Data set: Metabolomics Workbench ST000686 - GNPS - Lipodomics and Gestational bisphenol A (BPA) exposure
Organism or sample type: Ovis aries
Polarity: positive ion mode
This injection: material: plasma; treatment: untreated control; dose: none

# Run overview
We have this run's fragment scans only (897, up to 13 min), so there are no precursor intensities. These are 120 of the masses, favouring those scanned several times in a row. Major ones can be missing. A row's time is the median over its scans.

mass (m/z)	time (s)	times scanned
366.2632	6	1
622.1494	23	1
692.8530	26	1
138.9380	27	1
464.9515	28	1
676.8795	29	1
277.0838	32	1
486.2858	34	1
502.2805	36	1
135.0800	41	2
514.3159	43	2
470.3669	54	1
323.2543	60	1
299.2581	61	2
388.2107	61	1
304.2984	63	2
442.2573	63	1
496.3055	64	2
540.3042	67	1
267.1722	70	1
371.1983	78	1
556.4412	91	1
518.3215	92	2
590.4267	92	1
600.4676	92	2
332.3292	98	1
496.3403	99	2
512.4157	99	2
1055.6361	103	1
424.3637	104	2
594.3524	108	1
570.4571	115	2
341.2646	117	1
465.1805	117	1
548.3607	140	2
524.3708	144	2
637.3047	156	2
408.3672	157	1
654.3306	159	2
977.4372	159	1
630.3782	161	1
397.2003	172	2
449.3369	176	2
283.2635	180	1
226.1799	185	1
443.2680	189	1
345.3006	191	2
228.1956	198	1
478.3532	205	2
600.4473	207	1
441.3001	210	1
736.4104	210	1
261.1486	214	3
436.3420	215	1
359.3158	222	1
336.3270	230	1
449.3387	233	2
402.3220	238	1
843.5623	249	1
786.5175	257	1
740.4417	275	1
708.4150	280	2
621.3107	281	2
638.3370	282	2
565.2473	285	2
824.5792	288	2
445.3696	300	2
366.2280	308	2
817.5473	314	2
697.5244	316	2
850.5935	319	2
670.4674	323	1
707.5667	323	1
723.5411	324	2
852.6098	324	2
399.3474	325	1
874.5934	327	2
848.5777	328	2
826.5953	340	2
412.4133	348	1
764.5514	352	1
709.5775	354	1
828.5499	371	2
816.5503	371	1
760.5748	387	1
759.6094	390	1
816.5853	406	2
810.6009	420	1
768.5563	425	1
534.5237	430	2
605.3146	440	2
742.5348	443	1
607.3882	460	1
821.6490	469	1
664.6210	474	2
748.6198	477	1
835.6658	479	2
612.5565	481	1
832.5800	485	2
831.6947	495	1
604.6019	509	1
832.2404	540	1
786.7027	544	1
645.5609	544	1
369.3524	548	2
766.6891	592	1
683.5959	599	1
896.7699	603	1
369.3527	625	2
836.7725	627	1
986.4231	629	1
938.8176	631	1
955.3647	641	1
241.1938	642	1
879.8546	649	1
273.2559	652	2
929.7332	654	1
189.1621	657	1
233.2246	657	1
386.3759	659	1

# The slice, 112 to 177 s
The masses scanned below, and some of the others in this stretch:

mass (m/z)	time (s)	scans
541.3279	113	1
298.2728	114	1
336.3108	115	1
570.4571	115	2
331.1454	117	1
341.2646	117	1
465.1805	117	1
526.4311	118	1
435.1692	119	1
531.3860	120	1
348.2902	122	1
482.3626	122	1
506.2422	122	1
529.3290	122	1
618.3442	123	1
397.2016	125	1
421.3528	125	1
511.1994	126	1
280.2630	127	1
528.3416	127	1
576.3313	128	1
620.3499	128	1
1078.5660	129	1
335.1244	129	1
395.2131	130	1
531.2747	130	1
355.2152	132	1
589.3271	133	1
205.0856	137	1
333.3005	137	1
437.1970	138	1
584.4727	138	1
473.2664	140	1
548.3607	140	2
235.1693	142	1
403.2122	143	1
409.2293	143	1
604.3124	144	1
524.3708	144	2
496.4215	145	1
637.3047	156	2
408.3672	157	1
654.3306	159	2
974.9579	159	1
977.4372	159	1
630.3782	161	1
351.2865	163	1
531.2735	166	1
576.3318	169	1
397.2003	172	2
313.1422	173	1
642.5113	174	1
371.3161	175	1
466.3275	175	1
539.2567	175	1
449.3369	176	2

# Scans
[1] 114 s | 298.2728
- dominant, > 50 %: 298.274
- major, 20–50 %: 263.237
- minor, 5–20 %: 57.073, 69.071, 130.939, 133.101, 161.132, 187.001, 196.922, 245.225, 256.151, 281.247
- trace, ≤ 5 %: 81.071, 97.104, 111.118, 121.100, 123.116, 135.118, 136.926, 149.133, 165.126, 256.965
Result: Composition C18H36NO2+; not identified further. Estimated probability 0.91.
Fragment ions: 298.274 C18H36NO2+ (precursor); 281.247 C18H33O2+ (loss of NH3); 263.237 C18H31O+ (loss of H2O + NH3); 245.225 C18H29+ (loss of 2 H2O + NH3); 161.132 C12H17+; 149.133 C11H17+; 135.118 C10H15+; 133.101 C10H13+; 123.116 C9H15+; 121.100 C9H13+; 111.118 C8H15+; 81.071 C6H9+; 69.071 C5H9+

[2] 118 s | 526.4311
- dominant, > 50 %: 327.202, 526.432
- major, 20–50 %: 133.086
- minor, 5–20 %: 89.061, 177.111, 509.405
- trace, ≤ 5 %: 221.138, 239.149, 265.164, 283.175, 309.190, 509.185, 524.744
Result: C27H60NO8+; most likely C27H56O8 as [M+NH4]+. No structure assigned. Estimated probability 0.92. Likely class: Organooxygen compounds.
Fragment ions: 526.432 C27H60NO8+ (precursor); 509.405 C27H57O8+ (loss of NH3); 327.202 C14H31O8+; 283.175 C12H27O7+

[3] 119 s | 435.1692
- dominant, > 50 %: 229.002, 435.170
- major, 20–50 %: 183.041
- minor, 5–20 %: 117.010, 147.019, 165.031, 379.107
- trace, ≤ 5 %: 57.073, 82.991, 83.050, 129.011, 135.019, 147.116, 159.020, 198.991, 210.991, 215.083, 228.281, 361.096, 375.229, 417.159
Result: C19H33O7P2+; most likely C19H32O7P2 as [M+H]+. No structure assigned. Estimated probability 0.95. Likely class: Benzene and substituted derivatives.
Fragment ions: 435.170 C19H33O7P2+ (precursor); 417.159 C19H31O6P2+ (loss of H2O); 379.107 C15H25O7P2+ (loss of C4H8); 229.002 C5H11O6P2+; 165.031 C5H10O4P+; 159.020 C6H8O3P+; 147.019 C5H8O3P+; 83.050 C5H7O+
Possible structures for C19H32O7P2 [M+H]+ (probability): CC(C)(C)c1ccc(OP2OCC(CO)(COP(O)O)CO2)c(C(C)(C)C)c1 (in silico) 0.20; something else 0.80

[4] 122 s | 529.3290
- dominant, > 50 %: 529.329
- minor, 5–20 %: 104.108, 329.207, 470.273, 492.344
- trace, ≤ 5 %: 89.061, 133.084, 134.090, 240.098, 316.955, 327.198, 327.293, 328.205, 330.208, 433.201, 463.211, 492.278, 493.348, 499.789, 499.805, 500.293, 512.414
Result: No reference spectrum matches. No formula scored well. By mass alone: 104.108 C5H14NO+, 89.061 C4H9O2+. Commonly read as 104.108 (choline), 89.061 (polyethylene glycol unit), though other structures fit.

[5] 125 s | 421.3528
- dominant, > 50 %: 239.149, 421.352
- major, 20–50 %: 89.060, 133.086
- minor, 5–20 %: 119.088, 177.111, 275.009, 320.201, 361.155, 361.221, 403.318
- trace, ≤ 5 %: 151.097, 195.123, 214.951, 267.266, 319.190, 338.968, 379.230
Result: C23H49O6+; most likely C23H48O6 as [M+H]+. No structure assigned. Estimated probability 0.93. Likely class: Organooxygen compounds.
Fragment ions: 421.352 C23H49O6+ (precursor); 239.149 C10H23O6+
Possible structures for C23H48O6 [M+H]+ (probability): 2-[2-[2-[2-(2-tridecoxyethoxy)ethoxy]ethoxy]ethoxy]ethanol, CCCCCCCCCCCCCOCCOCCOCCOCCOCCO 0.08; CCCCCCCCCCCC(C)OCCOCCOCCOCCOCCO (in silico) 0.04; something else 0.88

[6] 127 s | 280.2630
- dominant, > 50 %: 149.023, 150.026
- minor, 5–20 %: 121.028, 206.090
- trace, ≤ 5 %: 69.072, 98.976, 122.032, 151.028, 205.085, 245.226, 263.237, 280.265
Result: Ion formula probably C18H34NO+. The call may need more than this one scan. Some main peaks are unassigned, so the spectrum may be mixed.

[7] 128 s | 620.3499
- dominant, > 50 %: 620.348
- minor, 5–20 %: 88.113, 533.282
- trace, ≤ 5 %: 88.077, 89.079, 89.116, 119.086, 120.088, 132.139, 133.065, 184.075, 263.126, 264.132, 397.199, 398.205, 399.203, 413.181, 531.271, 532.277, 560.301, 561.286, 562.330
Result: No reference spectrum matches. No formula scored well. By mass alone: 132.139 C7H18NO+, 119.086 C9H11+, 88.113 C5H14N+, 88.077 C4H10NO+.

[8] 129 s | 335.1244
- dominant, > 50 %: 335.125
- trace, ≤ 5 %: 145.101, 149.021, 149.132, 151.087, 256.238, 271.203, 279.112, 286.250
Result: Composition C19H20NaO4+; not identified further. Another ion of the same compound would help confirm this.

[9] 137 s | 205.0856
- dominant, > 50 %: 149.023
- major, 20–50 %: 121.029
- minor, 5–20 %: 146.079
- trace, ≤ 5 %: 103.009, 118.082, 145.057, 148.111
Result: Composition C12H13O3+; not identified further. Estimated probability 0.99.
Fragment ions: 149.023 C8H5O3+ (loss of C4H8); 121.029 C7H5O2+ (loss of C5H8O)
Possible structures for C12H14O4 [M+H-H2O]+ (probability): Diethyl phthalate, CCOC(=O)c1ccccc1C(=O)OCC 0.29; something else 0.71

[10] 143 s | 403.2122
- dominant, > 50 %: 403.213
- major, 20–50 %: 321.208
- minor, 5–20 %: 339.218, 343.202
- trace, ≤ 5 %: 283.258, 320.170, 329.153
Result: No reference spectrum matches. Tentative formulas, best first: C24H27N4O2+ 0.14.

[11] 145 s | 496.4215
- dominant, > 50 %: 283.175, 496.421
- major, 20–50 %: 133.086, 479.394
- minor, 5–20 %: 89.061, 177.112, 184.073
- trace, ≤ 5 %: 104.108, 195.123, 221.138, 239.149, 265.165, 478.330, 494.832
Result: C26H58NO7+; most likely C26H54O7 as [M+NH4]+. No structure assigned. Estimated probability 0.99. Likely class: Organooxygen compounds.
Fragment ions: 496.421 C26H58NO7+ (precursor); 479.394 C26H55O7+ (loss of NH3); 283.175 C12H27O7+

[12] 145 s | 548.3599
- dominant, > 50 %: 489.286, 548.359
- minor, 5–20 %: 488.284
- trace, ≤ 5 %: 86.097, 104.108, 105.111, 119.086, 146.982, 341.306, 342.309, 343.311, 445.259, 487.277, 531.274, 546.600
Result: A weak lead: LPC 18:0, C26H54NO7P, [M+Na]+. The selected precursor is its M+2 isotope peak. Estimated probability 0.53.

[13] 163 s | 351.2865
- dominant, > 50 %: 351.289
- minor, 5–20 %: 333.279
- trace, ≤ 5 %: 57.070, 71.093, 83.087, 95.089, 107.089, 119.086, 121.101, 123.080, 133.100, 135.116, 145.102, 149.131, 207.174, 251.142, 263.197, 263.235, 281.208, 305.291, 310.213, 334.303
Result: Ion formula probably C20H40NaO3+. Estimated probability 0.79.
Fragment ions: 351.289 C20H40NaO3+ (precursor); 333.279 C20H38NaO2+ (loss of H2O); 281.208 C15H30NaO3+ (loss of C5H10); 263.197 C15H28NaO2+ (loss of C5H12O); 207.174 C12H24NaO+; 149.131 C11H17+; 135.116 C10H15+; 133.100 C10H13+; 123.080 C8H11O+; 121.101 C9H13+; 119.086 C9H11+; 57.070 C4H9+

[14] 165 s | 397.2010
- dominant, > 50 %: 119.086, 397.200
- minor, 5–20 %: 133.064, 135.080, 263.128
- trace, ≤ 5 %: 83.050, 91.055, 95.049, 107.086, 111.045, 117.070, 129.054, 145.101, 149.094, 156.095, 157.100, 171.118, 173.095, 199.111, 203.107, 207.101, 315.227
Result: Composition C24H29O5+; not identified further. Estimated probability 0.94.
Fragment ions: 397.200 C24H29O5+ (precursor); 263.128 C15H19O4+; 207.101 C12H15O3+; 135.080 C9H11O+; 133.064 C9H9O+; 119.086 C9H11+
Possible structures for C24H30O6 [M+H-H2O]+ (probability): Dimethyldibenzylidene sorbitol, Cc1ccc(C2OC3COC(c4ccc(C)c(C)c4)OC3C(C(O)CO)O2)cc1C 0.21; Cc1ccc(C)c(C2OC3COC(c4cc(C)ccc4C)OC3C(C(O)CO)O2)c1 0.04; something else 0.75

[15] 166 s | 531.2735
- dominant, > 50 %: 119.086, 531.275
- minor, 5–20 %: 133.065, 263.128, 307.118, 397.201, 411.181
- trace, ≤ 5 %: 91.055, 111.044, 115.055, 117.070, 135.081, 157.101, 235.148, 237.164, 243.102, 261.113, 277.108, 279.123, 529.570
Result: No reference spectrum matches. Tentative formulas, best first: C33H39O6+ 0.19; C26H44O9P+ 0.15. By mass alone: 119.086 C9H11+.

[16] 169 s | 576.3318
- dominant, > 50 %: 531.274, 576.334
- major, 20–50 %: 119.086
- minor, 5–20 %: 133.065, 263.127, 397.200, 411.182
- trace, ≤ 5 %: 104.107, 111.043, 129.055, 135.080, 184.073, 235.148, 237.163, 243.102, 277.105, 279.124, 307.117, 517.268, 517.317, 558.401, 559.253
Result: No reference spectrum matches. Tentative formulas, best first: C35H46NO6+ 0.17. Neutral losses: C2H7N to 531.274. By mass alone: 119.086 C9H11+.

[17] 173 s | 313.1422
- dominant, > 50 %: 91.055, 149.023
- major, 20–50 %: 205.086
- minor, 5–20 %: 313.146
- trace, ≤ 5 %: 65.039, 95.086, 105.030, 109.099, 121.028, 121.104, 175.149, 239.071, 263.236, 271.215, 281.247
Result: [M+H]+ of C19H20O4; probably Benzyl butyl phthalate, CCCCOC(=O)c1ccccc1C(=O)OCc1ccccc1 or a near isomer. Estimated probability 0.81. Likely class: Benzene and substituted derivatives.
Fragment ions: 313.146 C19H21O4+ (precursor); 205.086 C12H13O3+; 149.023 C8H5O3+; 91.055 C7H7+
Possible structures for C19H20O4 [M+H]+ (probability): Benzyl butyl phthalate, CCCCOC(=O)c1ccccc1C(=O)OCc1ccccc1 0.48; something else 0.52

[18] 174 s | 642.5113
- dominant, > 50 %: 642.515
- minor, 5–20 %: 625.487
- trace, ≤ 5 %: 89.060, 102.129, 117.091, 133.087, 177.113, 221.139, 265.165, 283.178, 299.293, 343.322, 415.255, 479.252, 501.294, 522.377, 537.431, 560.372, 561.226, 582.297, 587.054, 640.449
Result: Tentatively CCCCCCCCCCCCCCCOCCOCCOCCOCCOCCOCCOCCOCCOCCO or a related isomer (C33H68O10, [M+NH4]+). Estimated probability 0.59.
Fragment ions: 642.515 C33H72NO10+ (precursor); 625.487 C33H69O10+ (loss of NH3); 415.255 C18H39O10+; 343.322 C21H43O3+; 299.293 C19H39O2+; 221.139 C10H21O5+; 177.113 C8H17O4+; 133.087 C6H13O3+; 117.091 C6H13O2+; 89.060 C4H9O2+

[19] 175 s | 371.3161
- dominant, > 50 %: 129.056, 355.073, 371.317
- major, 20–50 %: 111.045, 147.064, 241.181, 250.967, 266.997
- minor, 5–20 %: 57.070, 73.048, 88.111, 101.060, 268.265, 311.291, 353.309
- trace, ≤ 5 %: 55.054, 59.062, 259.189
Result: Tentatively Di(2-ethylhexyl) adipate, CCCCC(CC)COC(=O)CCCCC(=O)OCC(CC)CCCC (C22H42O4, [M+H]+). Estimated probability 0.65. Likely class: Fatty Acyls. This scan alone may not settle the call.
Fragment ions: 371.317 C22H43O4+ (precursor); 241.181 C14H25O3+; 147.064 C6H11O4+; 129.056 C6H9O3+; 101.060 C5H9O2+; 57.070 C4H9+; 55.054 C4H7+
Possible structures for C22H42O4 [M+H]+ (probability): Di(2-ethylhexyl) adipate, CCCCC(CC)COC(=O)CCCCC(=O)OCC(CC)CCCC 0.65; Dioctyl adipate, CCCCCCCCOC(=O)CCCCC(=O)OCCCCCCCC 0.09; something else 0.26

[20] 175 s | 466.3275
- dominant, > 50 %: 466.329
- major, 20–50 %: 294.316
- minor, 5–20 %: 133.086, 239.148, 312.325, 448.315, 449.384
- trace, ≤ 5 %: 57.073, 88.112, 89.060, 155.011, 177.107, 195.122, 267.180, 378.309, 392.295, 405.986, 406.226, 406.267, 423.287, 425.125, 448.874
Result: C23H49NO6P+; most likely C23H48NO6P as [M+H]+. No structure assigned. Estimated probability 0.90. Likely class: Glycerophospholipids.
Fragment ions: 466.329 C23H49NO6P+ (precursor); 448.315 C23H47NO5P+ (loss of H2O); 423.287 C21H44O6P+ (loss of C2H5N); 392.295 C20H43NO4P+ (loss of C3H6O2); 312.325 C20H42NO+; 294.316 C20H40N+; 155.011 C3H8O5P+

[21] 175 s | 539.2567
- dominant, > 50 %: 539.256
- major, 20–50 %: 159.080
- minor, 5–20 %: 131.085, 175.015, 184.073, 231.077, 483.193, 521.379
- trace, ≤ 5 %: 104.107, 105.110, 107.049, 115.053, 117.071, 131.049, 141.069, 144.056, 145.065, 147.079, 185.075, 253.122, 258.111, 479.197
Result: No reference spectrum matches. No formula scored well. Neutral losses: C4H8 to 483.193. By mass alone: 131.085 C10H11+, 104.107 C5H14NO+.

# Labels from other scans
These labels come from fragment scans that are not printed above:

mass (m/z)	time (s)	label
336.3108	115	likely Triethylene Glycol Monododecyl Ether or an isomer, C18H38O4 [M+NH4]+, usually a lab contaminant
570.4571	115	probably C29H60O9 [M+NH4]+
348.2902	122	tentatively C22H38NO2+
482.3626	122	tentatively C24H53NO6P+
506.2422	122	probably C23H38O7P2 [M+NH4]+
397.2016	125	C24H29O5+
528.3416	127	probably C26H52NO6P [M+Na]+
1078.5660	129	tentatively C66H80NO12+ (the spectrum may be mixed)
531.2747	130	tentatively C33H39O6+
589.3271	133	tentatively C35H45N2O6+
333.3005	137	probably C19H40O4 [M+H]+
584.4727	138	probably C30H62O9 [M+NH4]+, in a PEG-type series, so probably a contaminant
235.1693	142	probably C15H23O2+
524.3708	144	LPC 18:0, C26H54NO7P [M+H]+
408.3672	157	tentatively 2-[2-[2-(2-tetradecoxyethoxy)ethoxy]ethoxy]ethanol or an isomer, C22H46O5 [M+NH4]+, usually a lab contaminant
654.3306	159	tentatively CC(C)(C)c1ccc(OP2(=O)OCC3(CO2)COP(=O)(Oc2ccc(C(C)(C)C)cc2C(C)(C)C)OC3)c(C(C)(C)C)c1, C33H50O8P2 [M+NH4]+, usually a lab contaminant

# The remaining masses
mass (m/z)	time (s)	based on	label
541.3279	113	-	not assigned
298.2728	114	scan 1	C18H36NO2+
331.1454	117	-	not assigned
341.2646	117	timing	probably [M+Na]+ of the molecule that gives 336.3108 (likely Triethylene Glycol Monododecyl Ether or an isomer), usually a lab contaminant
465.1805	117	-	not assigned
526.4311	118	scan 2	probably C27H56O8 [M+NH4]+
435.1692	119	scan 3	probably C19H32O7P2 [M+H]+
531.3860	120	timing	probably [M+Na]+ of the molecule that gives 526.4311 (C27H56O8)
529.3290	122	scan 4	not assigned
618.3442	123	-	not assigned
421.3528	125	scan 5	probably C23H48O6 [M+H]+
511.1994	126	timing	probably [M+Na]+ of the molecule that gives 506.2422 (C23H38O7P2)
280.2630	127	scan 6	tentatively C18H34NO+ (the spectrum may be mixed)
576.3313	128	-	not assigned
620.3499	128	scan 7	not assigned
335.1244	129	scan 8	probably C19H20NaO4+
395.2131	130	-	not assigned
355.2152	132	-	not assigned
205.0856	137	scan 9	C12H13O3+
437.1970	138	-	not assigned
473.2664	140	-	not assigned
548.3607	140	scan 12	perhaps an isotope peak of C26H54NNaO7P+
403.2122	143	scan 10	not assigned
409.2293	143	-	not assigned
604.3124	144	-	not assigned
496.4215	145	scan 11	probably C26H54O7 [M+NH4]+, in a PEG-type series, so probably a contaminant
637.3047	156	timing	probably [M+H]+ of the molecule that gives 654.3306 (C33H50O8P2), usually a lab contaminant
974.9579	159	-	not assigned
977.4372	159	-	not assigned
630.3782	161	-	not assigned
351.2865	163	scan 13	tentatively C20H40NaO3+
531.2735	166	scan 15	not assigned
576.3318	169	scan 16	not assigned
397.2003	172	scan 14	C24H29O5+
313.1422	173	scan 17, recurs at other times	likely Benzyl butyl phthalate or an isomer, C19H20O4 [M+H]+, usually a lab contaminant (perhaps background, or a peak's tail)
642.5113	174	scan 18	tentatively CCCCCCCCCCCCCCCOCCOCCOCCOCCOCCOCCOCCOCCOCCO or an isomer, C33H68O10 [M+NH4]+, usually a lab contaminant
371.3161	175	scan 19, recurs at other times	tentatively Di(2-ethylhexyl) adipate, C22H42O4 [M+H]+, usually a lab contaminant (perhaps background, or a peak's tail)
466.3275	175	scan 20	probably C23H48NO6P [M+H]+
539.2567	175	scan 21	not assigned
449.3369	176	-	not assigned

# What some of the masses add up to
- At 115 s, 2 masses probably come from one molecule, likely Triethylene Glycol Monododecyl Ether or an isomer (C18H38O4), usually a lab contaminant: 336.3108 [M+NH4]+ and 341.2646 [M+Na]+.
- At 118 s, 2 masses probably come from one molecule, C27H56O8: 526.4311 [M+NH4]+ and 531.3860 [M+Na]+.
- At 122 s, 2 masses probably come from one molecule, C23H38O7P2: 506.2422 [M+NH4]+ and 511.1994 [M+Na]+.
- At 159 s, 2 masses probably come from one molecule, tentatively CC(C)(C)c1ccc(OP2(=O)OCC3(CO2)COP(=O)(Oc2ccc(C(C)(C)C)cc2C(C)(C)C)OC3)c(C(C)(C)C)c1 (C33H50O8P2), usually a lab contaminant: 654.3306 [M+NH4]+ and 637.3047 [M+H]+.